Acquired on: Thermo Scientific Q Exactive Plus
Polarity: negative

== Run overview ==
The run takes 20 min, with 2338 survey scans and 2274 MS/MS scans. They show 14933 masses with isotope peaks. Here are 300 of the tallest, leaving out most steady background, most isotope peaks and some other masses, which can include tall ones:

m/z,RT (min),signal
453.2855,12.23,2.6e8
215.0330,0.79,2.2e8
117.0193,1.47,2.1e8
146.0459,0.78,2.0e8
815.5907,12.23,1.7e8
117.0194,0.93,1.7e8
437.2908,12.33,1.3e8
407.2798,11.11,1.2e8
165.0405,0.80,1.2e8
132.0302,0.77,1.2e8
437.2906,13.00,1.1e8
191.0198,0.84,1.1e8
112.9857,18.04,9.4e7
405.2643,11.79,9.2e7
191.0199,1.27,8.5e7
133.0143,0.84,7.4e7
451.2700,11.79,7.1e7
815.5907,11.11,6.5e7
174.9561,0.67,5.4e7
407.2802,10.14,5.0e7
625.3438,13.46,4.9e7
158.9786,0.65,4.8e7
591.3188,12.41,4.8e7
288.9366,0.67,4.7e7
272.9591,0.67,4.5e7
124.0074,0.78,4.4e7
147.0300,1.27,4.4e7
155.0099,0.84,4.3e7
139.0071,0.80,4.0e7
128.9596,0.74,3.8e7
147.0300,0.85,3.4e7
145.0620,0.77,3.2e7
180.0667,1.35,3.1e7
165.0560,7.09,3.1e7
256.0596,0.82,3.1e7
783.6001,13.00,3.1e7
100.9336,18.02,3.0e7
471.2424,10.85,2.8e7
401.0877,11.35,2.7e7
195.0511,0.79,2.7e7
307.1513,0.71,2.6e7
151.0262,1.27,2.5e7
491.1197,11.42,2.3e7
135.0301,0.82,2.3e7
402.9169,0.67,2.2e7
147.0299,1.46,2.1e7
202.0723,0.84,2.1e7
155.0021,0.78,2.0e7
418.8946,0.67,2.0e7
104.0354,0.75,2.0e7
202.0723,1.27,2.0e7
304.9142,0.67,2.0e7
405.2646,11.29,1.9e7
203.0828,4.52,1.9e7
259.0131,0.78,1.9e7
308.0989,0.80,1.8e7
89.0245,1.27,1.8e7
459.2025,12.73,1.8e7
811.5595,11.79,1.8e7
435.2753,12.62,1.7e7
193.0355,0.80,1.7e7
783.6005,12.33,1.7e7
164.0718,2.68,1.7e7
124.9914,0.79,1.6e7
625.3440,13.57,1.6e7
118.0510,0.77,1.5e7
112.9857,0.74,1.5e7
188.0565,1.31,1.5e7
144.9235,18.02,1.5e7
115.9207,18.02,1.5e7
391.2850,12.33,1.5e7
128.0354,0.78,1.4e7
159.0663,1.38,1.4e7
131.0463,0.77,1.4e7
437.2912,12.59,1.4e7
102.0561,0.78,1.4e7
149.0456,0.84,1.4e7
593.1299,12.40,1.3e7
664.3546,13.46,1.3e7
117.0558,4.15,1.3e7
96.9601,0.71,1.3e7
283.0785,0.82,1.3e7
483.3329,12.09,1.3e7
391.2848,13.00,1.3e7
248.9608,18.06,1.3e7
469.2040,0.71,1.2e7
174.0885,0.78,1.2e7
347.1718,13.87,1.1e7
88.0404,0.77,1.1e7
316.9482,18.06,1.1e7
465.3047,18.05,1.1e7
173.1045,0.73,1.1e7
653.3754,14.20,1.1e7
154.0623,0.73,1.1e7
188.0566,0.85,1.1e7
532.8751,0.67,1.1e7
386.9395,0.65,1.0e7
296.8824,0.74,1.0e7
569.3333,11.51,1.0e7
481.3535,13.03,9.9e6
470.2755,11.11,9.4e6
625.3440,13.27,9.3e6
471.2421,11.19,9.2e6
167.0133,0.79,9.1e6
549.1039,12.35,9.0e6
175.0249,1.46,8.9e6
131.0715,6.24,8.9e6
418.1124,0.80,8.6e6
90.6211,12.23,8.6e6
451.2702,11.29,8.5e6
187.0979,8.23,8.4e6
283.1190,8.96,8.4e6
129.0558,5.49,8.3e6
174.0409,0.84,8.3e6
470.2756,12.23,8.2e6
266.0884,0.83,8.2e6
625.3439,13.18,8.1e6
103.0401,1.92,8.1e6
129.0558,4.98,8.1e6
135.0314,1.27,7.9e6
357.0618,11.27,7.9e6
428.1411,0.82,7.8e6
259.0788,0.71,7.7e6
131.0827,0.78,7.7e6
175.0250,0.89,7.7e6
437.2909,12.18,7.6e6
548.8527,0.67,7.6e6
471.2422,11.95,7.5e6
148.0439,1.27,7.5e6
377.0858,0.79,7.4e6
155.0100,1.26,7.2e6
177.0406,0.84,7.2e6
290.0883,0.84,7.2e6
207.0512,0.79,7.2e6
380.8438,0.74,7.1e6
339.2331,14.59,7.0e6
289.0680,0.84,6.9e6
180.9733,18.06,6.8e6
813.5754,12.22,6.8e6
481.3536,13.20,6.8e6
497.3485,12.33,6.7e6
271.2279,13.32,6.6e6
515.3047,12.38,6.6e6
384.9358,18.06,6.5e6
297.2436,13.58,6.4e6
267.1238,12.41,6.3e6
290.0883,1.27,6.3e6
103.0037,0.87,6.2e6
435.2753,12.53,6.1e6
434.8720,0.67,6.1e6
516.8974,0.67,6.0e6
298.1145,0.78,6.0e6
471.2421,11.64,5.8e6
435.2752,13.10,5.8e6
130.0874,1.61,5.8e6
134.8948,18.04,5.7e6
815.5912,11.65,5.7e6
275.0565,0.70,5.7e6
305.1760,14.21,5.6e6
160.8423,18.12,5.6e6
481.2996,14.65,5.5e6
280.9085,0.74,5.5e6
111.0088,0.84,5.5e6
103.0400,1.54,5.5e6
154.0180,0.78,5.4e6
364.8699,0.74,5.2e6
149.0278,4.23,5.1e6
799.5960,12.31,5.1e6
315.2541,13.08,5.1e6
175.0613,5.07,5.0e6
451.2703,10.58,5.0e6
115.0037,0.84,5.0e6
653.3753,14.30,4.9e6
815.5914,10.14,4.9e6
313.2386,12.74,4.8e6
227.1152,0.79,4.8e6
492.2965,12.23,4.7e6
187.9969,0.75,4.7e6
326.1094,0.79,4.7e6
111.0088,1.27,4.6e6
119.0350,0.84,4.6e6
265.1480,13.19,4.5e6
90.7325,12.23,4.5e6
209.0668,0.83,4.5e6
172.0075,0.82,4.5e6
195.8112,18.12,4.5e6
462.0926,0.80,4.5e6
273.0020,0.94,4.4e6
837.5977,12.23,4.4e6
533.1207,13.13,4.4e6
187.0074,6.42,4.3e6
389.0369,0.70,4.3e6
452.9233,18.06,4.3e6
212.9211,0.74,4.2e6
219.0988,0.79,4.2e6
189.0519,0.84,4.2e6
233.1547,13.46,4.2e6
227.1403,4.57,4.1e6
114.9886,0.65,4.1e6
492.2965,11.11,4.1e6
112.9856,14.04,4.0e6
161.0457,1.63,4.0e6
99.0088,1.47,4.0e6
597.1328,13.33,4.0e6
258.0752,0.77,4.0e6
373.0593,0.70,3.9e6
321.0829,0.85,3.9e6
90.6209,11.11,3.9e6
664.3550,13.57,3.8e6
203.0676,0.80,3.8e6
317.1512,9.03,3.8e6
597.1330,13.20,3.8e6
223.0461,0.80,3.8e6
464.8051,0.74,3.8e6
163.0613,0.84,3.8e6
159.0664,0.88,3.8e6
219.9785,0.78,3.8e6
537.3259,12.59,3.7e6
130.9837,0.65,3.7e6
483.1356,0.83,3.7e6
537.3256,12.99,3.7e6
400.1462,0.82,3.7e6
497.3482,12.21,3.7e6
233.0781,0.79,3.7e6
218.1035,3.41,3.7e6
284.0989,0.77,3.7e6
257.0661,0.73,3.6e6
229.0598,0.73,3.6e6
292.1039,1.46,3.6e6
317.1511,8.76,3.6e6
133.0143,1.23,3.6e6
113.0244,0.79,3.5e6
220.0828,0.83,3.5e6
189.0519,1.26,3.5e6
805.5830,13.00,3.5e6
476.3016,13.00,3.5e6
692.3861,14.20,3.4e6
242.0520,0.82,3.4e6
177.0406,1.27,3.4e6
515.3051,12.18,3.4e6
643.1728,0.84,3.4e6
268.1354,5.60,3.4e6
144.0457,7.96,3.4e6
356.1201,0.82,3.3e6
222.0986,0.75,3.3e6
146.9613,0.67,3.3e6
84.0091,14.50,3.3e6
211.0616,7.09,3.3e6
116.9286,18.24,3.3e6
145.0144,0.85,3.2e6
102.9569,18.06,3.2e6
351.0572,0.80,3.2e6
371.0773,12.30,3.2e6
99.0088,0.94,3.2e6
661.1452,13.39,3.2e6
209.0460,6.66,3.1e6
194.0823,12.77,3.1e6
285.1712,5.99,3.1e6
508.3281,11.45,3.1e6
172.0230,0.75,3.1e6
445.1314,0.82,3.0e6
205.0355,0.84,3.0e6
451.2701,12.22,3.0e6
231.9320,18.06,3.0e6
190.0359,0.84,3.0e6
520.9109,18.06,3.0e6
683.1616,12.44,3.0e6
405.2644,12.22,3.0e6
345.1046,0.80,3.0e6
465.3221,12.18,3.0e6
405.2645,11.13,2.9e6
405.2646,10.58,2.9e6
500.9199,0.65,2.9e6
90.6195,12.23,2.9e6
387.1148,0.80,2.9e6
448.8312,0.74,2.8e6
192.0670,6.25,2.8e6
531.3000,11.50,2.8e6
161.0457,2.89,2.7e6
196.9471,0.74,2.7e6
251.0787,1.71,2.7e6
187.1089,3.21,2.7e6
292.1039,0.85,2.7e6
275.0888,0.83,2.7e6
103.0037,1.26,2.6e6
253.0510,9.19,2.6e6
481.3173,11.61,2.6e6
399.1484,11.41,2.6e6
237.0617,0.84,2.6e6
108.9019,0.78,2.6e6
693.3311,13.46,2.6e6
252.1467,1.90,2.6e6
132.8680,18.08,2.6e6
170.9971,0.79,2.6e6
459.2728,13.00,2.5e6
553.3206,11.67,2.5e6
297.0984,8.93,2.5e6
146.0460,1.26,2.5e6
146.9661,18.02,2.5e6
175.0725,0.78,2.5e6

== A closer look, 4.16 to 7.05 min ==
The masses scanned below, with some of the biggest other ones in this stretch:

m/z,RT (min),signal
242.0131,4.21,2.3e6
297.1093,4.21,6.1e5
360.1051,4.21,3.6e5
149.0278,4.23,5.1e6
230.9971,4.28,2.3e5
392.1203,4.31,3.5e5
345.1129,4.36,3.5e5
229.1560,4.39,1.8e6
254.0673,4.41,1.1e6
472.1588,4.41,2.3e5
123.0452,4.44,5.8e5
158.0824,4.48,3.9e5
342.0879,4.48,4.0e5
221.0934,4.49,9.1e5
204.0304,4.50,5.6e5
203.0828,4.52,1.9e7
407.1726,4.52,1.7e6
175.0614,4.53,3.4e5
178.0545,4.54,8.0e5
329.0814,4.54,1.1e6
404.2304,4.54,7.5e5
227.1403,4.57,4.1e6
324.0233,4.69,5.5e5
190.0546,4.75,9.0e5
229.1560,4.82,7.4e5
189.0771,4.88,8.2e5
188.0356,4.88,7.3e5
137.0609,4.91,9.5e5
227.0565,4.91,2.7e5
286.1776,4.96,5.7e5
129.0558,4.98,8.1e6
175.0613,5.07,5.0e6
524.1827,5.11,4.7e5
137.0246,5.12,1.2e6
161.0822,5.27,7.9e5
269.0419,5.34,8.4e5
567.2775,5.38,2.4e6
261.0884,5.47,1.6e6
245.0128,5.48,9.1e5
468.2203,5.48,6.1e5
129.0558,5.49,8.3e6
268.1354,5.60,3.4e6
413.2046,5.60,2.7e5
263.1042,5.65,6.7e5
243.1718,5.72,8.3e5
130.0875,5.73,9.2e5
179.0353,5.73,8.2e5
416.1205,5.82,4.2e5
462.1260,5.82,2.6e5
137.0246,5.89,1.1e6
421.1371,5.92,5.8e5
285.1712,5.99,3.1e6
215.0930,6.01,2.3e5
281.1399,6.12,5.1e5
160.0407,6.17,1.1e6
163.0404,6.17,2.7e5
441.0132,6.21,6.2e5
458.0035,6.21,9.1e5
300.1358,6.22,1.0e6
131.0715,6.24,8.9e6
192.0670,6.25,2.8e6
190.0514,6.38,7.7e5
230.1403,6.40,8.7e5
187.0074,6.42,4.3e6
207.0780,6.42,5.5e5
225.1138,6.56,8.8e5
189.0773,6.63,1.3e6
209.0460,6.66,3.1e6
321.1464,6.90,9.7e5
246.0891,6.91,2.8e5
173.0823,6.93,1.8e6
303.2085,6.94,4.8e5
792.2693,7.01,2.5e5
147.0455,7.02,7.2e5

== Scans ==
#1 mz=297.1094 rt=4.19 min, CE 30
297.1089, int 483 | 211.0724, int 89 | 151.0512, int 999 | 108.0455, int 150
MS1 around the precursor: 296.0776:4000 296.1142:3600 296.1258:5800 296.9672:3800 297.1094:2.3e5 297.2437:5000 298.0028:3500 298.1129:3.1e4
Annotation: Ion formula probably C13H17N2O6-. (p = 0.85).
Assigned peaks:
- 108.0455 C6H6NO-
- 151.0512 C7H7N2O2-
- 211.0724 C9H11N2O4-
- 297.1089 C13H17N2O6- precursor

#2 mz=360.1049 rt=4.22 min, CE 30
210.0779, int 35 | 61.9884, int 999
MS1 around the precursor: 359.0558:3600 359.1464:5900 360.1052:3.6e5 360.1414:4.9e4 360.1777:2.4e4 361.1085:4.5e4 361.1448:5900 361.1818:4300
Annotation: Formula only (level 4): ion C13H18N3O9-; adduct uncertain.

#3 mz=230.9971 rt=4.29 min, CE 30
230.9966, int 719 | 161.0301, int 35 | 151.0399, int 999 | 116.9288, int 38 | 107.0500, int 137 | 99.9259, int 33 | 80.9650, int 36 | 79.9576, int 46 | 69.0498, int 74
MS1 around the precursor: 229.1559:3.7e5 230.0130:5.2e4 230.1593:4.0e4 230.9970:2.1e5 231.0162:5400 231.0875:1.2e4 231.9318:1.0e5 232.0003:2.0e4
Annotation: C8H7O6S-; most likely C8H8O6S as [M-H]-. No structure assigned. (p = 0.97).
Possible structures for C8H8O6S [M-H]- (probability):
- 2-[4-(sulfooxy)phenyl]acetic acid, O=C(O)Cc1ccc(OS(=O)(=O)O)cc1 (30%)
- 3-Hydroxyphenylaceitic acid sulfate, O=C(O)Cc1cccc(OS(=O)(=O)O)c1 (4%)
- something else (66%)
Assigned peaks:
- 107.0500 C7H7O-
- 151.0399 C8H7O3-
- 230.9966 C8H7O6S- precursor

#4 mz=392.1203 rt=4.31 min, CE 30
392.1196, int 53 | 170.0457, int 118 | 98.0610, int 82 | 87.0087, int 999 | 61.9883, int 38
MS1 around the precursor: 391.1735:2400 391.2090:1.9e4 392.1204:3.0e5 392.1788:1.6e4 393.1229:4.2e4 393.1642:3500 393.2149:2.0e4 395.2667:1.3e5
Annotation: C15H22NO11-; most likely C15H23NO11 as [M-H]-. No structure assigned. (p = 0.92). Likely class: Organooxygen compounds.
Possible structures for C15H23NO11 [M-H]- (probability):
- CC(=O)NC1C(O)CC(O)(C(=O)O)OC1C(O)C(COC(C)=O)OC(C)=O (18%)
- CC(=O)NC1C(O)CC(O)(C(=O)O)OC1C(OC(C)=O)C(O)COC(C)=O (12%)
- CC(=O)NC(C(O)CC(=O)C(=O)O)C(O)C(OC(C)=O)C(O)COC(C)=O (3%)
- something else (67%)
Assigned peaks:
- 87.0087 C3H3O3-
- 98.0610 C5H8NO-
- 170.0457 C7H8NO4-
- 392.1196 C15H22NO11- precursor

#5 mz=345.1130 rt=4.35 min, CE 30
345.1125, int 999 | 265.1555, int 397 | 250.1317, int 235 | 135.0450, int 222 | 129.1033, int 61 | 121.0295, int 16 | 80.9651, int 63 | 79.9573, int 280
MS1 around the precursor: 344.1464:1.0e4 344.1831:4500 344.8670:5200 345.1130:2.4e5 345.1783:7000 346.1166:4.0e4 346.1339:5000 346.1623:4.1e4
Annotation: C14H21N2O6S-; most likely C14H22N2O6S as [M-H]-. No structure assigned. (p = 0.98). Likely class: Organic sulfuric acids and derivatives.
Possible structures for C14H22N2O6S [M-H]- (probability):
- COc1cc(CCC(=O)NCCCCN)ccc1OS(=O)(=O)O (in silico) (13%)
- something else (87%)
Assigned peaks:
- 80.9651 HO3S-
- 121.0295 C7H5O2-
- 129.1033 C6H13N2O-
- 135.0450 C8H7O2-
- 250.1317 C13H18N2O3-•
- 265.1555 C14H21N2O3-
- 345.1125 C14H21N2O6S- precursor

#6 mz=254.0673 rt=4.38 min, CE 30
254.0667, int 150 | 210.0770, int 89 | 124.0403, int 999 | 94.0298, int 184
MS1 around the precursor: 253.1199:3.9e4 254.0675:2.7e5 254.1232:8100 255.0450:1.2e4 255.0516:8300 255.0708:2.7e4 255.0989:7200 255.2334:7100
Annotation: C11H12NO6-; most likely C11H13NO6 as [M-H]-. No structure assigned. (p = 0.98).
Possible structures for C11H13NO6 [M-H]- (probability):
- O=Cc1ccc(CO)n1C(CCC(=O)O)C(=O)O (in silico) (19%)
- 2-(3-hydroxy-2-methyl-4-oxo-1-pyridinyl)pentanedioic acid, Cc1c(O)c(=O)ccn1C(CCC(=O)O)C(=O)O (3%)
- something else (78%)
Assigned peaks:
- 94.0298 C5H4NO-
- 124.0403 C6H6NO2-
- 210.0770 C10H12NO4-
- 254.0667 C11H12NO6- precursor

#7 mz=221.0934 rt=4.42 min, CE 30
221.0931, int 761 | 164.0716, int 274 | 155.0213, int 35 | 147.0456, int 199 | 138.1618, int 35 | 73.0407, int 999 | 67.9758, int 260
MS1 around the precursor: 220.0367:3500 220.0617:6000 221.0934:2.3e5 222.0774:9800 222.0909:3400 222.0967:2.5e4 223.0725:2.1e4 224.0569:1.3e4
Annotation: Glycyl-phenylalanine, NCC(=O)NC(Cc1ccccc1)C(=O)O or a close isomer (C11H14N2O3, [M-H]-). (p = 0.94).
Assigned peaks:
- 73.0407 C2H5N2O-
- 147.0456 C9H7O2-
- 164.0716 C9H10NO2-
- 221.0931 C11H13N2O3- precursor

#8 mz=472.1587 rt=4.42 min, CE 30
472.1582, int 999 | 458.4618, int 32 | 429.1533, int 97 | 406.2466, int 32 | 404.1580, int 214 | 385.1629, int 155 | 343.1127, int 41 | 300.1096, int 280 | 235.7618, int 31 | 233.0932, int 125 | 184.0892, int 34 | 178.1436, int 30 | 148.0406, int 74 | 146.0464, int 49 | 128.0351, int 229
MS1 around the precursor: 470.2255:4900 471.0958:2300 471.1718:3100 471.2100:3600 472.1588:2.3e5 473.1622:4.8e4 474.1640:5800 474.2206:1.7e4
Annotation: C20H22N7O7-; most likely C20H23N7O7 as [M-H]-. No structure assigned. (p = 0.96). Likely class: Carboxylic acids and derivatives.
Possible structures for C20H23N7O7 [M-H]- (probability):
- N=c1nc(O)c2c([nH]1)N=CC(CNc1ccc(C(=O)NC(CCC(=O)O)C(=O)O)cc1)N2CO (14%)
- CN1C(=O)c2nc(N)nc(=O)n2CC1CNc1ccc(C(=O)NC(CCC(=O)O)C(=O)O)cc1 (7%)
- Nc1nc(O)c2c(n1)NC(CNc1ccc(C(=O)NC(CCC(=O)O)C(=O)O)cc1)CN2C=O (4%)
- something else (75%)
Assigned peaks:
- 128.0351 C5H6NO3-
- 148.0406 C8H6NO2-
- 184.0892 C13H12O-•
- 233.0932 C12H13N2O3-
- 343.1127 C12H17N5O7-•
- 385.1629 C18H21N6O4-
- 404.1580 C18H22N5O6-
- 429.1533 C19H21N6O6-
- 472.1582 C20H22N7O7- precursor

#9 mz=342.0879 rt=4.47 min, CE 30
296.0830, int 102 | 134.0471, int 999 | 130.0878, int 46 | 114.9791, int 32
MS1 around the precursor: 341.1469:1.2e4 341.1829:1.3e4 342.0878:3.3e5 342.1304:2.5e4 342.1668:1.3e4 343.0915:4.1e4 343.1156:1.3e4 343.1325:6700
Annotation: The ion is C12H16N5O5S-. (p = 0.98).
Assigned peaks:
- 130.0878 C6H12NO2-
- 134.0471 C5H4N5-
- 296.0830 C11H14N5O3S-

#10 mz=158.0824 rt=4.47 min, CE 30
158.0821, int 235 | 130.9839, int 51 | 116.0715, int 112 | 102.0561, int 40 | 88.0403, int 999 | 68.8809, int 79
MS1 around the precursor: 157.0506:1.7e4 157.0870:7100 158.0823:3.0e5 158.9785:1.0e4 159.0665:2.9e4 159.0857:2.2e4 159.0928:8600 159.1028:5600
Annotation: C7H12NO3-; most likely C7H13NO3 as [M-H]-. No structure assigned. (p = 0.92).
Assigned peaks:
- 88.0403 C3H6NO2-
- 116.0715 C5H10NO2-
- 158.0821 C7H12NO3- precursor

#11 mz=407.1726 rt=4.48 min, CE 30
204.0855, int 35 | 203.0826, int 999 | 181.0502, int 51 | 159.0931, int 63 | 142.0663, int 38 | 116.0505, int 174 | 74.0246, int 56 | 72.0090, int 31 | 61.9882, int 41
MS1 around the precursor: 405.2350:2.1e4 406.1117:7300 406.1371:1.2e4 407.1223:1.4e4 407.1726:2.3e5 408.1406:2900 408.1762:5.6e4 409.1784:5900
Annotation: The ion is C22H23N4O4-. (p = 0.99). Likely class: Carboxylic acids and derivatives.
Assigned peaks:
- 74.0246 C2H4NO2-
- 116.0505 C8H6N-
- 159.0931 C10H11N2-
- 181.0502 C9H9O4-
- 203.0826 C11H11N2O2-

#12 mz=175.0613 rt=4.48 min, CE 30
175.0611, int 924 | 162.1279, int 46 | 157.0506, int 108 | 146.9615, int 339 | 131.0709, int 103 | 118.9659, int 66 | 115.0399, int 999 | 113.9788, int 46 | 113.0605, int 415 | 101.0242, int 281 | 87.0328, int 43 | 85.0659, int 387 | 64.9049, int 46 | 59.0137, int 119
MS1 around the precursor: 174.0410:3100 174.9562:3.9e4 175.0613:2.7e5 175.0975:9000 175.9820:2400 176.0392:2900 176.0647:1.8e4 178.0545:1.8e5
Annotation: The ion is C7H11O5-. (p = 0.99).
Assigned peaks:
- 59.0137 C2H3O2-
- 85.0659 C5H9O-
- 101.0242 C4H5O3-
- 113.0605 C6H9O2-
- 115.0399 C5H7O3-
- 131.0709 C6H11O3-
- 157.0506 C7H9O4-
- 175.0611 C7H11O5- precursor

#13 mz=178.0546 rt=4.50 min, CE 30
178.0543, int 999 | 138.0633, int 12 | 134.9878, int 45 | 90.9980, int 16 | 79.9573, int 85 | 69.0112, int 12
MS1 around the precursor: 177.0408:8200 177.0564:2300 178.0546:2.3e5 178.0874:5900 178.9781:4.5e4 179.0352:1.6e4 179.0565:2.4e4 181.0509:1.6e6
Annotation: C6H12NO3S-; most likely C6H13NO3S as [M-H]-. No structure assigned. (p = 0.96).
Possible structures for C6H13NO3S [M-H]- (probability):
- Cyclamate, O=S(=O)(O)NC1CCCCC1 (14%)
- something else (86%)

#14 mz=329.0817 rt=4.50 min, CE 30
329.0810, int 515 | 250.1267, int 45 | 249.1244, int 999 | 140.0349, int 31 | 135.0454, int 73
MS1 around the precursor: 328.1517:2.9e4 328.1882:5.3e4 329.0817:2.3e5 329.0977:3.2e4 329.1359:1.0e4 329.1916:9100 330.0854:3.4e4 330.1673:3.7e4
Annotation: C13H17N2O6S-; most likely C13H18N2O6S as [M-H]-. No structure assigned. (p = 0.96).
Possible structures for C13H18N2O6S [M-H]- (probability):
- NCCCCN=C(O)C=Cc1ccc(O)c(OS(=O)(=O)O)c1 (13%)
- something else (87%)
Assigned peaks:
- 135.0454 C8H7O2-
- 249.1244 C13H17N2O3-
- 329.0810 C13H17N2O6S- precursor

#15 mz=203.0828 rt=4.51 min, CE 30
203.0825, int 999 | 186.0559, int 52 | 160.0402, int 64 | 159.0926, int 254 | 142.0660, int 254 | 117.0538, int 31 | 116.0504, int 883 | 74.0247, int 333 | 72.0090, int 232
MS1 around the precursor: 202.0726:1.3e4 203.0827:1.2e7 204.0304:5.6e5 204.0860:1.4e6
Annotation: Putatively Tryptophan (C11H12N2O2, [M-H]-): NC(Cc1c[nH]c2ccccc12)C(=O)O. Class: Indoles and derivatives.
Assigned peaks:
- 72.0090 C2H2NO2-
- 74.0247 C2H4NO2- glycinate
- 116.0504 C8H6N-
- 142.0660 C10H8N-
- 159.0926 C10H11N2-
- 186.0559 C11H8NO2-
- 203.0825 C11H11N2O2- precursor

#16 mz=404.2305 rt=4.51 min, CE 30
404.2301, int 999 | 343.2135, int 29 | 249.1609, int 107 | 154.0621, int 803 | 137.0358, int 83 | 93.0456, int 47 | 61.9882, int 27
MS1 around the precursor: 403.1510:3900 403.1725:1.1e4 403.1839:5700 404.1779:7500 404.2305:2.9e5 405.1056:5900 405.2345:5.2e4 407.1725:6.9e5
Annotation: Ion formula probably C20H30N5O4-. (p = 0.79).
Assigned peaks:
- 93.0456 C5H5N2-
- 137.0358 C6H5N2O2-
- 154.0621 C6H8N3O2-
- 249.1609 C14H21N2O2-
- 404.2301 C20H30N5O4- precursor

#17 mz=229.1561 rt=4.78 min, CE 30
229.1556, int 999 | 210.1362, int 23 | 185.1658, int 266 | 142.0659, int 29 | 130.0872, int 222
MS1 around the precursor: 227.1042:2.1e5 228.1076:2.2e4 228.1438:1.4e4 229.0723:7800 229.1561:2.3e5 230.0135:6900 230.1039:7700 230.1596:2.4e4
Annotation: C11H21N2O3-; most likely C11H22N2O3 as [M-H]-. No structure assigned. (p = 0.90). Likely class: Carboxylic acids and derivatives.
Possible structures for C11H22N2O3 [M-H]- (probability):
- Valylleucine, CC(C)CC(NC(=O)C(N)C(C)C)C(=O)O (42%)
- 2-(5-aminopentanoylamino)-4-methylpentanoic acid, CC(C)CC(NC(=O)CCCCN)C(=O)O (18%)
- something else (40%)
Assigned peaks:
- 130.0872 C6H12NO2-
- 185.1658 C10H21N2O-
- 229.1556 C11H21N2O3- precursor

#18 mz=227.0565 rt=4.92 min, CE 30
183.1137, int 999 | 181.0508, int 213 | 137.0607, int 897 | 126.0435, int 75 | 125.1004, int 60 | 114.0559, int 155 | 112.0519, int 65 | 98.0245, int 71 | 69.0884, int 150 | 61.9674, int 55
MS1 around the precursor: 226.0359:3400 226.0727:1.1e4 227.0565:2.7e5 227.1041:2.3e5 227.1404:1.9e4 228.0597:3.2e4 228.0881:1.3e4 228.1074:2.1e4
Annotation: The ion is C10H11O6-.

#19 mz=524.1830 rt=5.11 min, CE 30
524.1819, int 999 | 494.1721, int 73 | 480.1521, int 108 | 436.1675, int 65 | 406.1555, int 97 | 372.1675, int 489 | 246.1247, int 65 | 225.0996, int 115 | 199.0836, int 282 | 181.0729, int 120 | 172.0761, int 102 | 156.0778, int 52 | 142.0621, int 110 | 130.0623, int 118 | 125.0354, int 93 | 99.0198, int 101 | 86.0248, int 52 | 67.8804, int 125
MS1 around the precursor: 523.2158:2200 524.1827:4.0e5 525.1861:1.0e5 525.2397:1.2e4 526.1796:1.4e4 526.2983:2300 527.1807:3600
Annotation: Mass differences fit CH2O to 494.1721.

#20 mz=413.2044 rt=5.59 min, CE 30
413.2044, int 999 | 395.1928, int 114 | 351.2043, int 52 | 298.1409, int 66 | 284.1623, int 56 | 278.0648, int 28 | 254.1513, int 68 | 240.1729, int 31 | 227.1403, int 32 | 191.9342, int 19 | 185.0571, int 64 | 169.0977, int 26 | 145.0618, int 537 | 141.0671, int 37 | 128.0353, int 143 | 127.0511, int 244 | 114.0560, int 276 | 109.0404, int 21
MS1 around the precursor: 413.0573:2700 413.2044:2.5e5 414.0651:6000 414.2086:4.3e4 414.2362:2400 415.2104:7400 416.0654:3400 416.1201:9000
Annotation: C18H29N4O7-; most likely C18H30N4O7 as [M-H]-. No structure assigned. (p = 0.73).
Assigned peaks:
- 114.0560 C5H8NO2-
- 127.0511 C5H7N2O2-
- 128.0353 C5H6NO3-
- 141.0671 C6H9N2O2-
- 145.0618 C5H9N2O3-
- 169.0977 C8H13N2O2-
- 185.0571 C7H9N2O4-
- 227.1403 C11H19N2O3-
- 254.1513 C12H20N3O3-
- 298.1409 C13H20N3O5-
- 351.2043 C17H27N4O4-
- 395.1928 C18H27N4O6-
- 413.2044 C18H29N4O7- precursor

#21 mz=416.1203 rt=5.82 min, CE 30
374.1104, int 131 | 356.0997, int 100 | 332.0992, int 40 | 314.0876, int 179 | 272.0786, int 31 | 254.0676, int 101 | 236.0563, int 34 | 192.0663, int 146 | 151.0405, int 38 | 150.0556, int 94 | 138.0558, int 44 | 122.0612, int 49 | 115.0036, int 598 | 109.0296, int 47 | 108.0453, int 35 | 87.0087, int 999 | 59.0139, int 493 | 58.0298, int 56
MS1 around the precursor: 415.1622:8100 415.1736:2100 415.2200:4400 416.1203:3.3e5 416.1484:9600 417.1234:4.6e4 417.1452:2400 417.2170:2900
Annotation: Ion formula probably C17H22NO11-. (p = 0.61).
Assigned peaks:
- 58.0298 C2H4NO-
- 59.0139 C2H3O2-
- 87.0087 C3H3O3-
- 109.0296 C6H5O2-
- 115.0036 C4H3O4-
- 122.0612 C7H8NO-
- 138.0558 C7H8NO2-
- 150.0556 C8H8NO2-
- 192.0663 C10H10NO3-
- 254.0676 C11H12NO6-
- 314.0876 C13H16NO8-

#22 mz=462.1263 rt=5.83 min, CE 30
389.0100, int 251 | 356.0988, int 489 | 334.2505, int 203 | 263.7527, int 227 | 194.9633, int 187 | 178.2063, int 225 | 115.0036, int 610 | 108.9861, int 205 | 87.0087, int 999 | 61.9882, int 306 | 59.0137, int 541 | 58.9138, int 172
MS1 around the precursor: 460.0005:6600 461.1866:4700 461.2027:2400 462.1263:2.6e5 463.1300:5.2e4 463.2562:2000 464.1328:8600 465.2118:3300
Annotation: Candidate ion formulas, none certain: C22H25ClN3O4S- 0.26.

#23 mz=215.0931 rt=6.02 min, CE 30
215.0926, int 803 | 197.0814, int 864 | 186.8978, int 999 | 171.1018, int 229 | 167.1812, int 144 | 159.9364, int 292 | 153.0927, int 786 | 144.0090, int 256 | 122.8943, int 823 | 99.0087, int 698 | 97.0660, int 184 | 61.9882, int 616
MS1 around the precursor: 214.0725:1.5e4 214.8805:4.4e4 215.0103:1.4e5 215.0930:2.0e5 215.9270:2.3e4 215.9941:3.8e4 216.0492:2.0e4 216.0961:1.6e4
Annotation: Ion formula probably C10H15O5-.

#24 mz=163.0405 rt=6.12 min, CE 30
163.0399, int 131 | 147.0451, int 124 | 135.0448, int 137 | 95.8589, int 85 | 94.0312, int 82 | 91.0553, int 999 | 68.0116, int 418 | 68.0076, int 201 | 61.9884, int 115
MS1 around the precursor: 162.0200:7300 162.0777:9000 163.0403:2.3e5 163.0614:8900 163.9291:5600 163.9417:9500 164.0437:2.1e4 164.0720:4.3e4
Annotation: The ion is C9H7O3-. (p = 0.98). Likely class: Benzene and substituted derivatives. This scan alone may not settle the call.
Assigned peaks:
- 91.0553 C7H7-
- 135.0448 C8H7O2-
- 163.0399 C9H7O3- precursor

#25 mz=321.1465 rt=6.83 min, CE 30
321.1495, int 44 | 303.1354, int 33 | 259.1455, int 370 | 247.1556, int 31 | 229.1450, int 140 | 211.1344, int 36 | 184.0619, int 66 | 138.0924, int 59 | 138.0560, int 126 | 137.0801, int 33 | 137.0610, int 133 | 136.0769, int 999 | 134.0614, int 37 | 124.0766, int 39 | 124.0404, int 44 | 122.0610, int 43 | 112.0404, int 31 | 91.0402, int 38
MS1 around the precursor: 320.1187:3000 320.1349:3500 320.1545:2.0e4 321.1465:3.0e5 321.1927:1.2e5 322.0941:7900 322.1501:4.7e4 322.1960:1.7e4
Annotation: C16H21N2O5-; most likely C16H22N2O5 as [M-H]-. No structure assigned. (p = 0.86).
Assigned peaks:
- 122.0610 C7H8NO-
- 124.0404 C6H6NO2-
- 136.0769 C8H10NO-
- 137.0610 C8H9O2-
- 138.0560 C7H8NO2-
- 138.0924 C8H12NO-
- 184.0619 C8H10NO4-
- 259.1455 C15H19N2O2-

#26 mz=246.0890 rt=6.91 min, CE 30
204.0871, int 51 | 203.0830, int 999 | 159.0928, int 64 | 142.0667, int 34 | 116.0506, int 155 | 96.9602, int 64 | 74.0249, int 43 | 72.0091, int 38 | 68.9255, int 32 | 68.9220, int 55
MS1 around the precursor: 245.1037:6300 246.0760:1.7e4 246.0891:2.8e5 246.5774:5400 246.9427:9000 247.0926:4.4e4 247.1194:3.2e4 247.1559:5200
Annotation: [M-H]- of C12H13N3O3; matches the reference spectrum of c12ccccc1[nH]cc2CC(NC(N)=O)C(=O)O.
Assigned peaks:
- 72.0091 C2H2NO2-
- 74.0249 C2H4NO2- glycinate
- 116.0506 C8H6N-
- 142.0667 C10H8N-
- 159.0928 C10H11N2-
- 203.0830 C11H11N2O2-

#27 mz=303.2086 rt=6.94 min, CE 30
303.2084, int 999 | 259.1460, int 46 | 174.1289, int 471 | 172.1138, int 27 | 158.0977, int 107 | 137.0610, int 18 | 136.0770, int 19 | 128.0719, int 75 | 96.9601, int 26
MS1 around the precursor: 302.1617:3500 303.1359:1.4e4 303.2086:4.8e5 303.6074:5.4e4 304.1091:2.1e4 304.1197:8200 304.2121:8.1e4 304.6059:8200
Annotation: Candidate ion formulas, none certain: C18H27N2O2- 0.68. The first would be C18H28N2O2 as [M-H]-. Assuming C18H27N2O2-: assigned ions: 259.1460 C15H19N2O2-, 174.1289 C12H16N-, 172.1138 C12H14N-, 158.0977 C11H12N-, 136.0770 C8H10NO-, 128.0719 C6H10NO2-.

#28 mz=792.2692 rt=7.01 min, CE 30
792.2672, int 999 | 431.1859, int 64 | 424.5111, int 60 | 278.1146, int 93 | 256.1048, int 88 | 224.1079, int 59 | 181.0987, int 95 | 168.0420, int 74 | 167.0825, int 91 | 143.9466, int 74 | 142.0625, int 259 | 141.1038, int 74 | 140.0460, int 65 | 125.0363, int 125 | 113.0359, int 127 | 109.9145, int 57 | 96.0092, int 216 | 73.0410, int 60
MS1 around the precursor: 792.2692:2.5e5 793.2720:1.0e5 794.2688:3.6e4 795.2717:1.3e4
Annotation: Unknown.

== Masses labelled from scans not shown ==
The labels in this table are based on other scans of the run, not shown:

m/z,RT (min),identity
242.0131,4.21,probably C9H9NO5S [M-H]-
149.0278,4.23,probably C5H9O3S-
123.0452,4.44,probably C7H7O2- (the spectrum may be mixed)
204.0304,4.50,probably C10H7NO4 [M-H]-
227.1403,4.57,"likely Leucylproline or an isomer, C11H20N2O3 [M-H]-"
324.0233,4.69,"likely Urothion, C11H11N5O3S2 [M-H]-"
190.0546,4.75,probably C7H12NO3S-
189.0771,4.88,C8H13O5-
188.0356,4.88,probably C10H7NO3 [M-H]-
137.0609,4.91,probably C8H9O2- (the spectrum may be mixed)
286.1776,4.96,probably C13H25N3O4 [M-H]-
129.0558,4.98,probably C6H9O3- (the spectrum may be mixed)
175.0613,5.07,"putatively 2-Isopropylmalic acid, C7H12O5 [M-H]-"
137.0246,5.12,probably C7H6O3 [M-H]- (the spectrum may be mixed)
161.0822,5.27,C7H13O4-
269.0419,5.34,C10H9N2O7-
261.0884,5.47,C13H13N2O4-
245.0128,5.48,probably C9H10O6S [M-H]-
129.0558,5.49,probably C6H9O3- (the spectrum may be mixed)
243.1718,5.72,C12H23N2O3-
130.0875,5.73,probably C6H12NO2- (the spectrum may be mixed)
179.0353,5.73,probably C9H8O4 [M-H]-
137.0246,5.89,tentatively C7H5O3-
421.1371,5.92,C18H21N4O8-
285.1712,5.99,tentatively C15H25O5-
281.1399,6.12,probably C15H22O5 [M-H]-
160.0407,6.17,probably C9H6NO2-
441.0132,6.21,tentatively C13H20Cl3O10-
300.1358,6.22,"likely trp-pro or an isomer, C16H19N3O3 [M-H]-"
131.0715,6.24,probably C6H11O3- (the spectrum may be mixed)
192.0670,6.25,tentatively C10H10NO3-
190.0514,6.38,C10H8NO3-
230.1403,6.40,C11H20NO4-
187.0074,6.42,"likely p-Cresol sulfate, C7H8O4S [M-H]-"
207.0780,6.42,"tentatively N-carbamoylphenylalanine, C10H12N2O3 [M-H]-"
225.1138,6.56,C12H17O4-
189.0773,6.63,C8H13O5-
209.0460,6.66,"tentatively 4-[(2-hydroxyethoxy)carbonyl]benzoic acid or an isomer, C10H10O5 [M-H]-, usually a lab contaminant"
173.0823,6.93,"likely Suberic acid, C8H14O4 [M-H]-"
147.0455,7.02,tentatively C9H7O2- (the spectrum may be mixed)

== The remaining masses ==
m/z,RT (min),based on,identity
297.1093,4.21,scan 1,tentatively C13H17N2O6-
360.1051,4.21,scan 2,C13H18N3O9-
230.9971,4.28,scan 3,probably C8H8O6S [M-H]-
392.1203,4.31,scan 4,probably C15H23NO11 [M-H]-
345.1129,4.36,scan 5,probably C14H22N2O6S [M-H]-
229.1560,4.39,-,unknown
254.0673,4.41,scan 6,probably C11H13NO6 [M-H]-
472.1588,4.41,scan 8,probably C20H23N7O7 [M-H]-
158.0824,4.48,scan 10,probably C7H13NO3 [M-H]-
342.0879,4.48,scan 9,C12H16N5O5S-
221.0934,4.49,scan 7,"Glycyl-phenylalanine or an isomer, C11H14N2O3 [M-H]-"
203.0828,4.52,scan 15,"putatively Tryptophan, C11H12N2O2 [M-H]-"
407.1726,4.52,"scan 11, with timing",probably [2M-H]- of the molecule that gives 203.0828 (putatively Tryptophan)
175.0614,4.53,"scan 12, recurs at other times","C7H11O5- (perhaps background, or a peak's tail)"
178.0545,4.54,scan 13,probably C6H13NO3S [M-H]-
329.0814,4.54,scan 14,probably C13H18N2O6S [M-H]-
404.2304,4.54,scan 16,tentatively C20H30N5O4-
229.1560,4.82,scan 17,probably C11H22N2O3 [M-H]-
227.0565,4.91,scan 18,probably C10H11O6-
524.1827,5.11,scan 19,unknown
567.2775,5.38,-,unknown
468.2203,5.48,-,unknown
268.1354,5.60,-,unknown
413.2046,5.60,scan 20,probably C18H30N4O7 [M-H]-
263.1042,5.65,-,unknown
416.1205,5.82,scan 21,tentatively C17H22NO11-
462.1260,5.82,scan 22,unknown
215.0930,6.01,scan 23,tentatively C10H15O5-
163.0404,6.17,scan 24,probably C9H7O3-
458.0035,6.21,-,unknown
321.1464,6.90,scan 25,probably C16H22N2O5 [M-H]-
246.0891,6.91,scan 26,"putatively NC(=O)NC(Cc1c[nH]c2ccccc12)C(=O)O, C12H13N3O3 [M-H]-"
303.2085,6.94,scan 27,unknown
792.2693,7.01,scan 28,unknown

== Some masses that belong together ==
- At 4.52 min, 2 masses probably come from one molecule, putatively Tryptophan (C11H12N2O2): 203.0828 [M-H]- and 407.1726 [2M-H]-.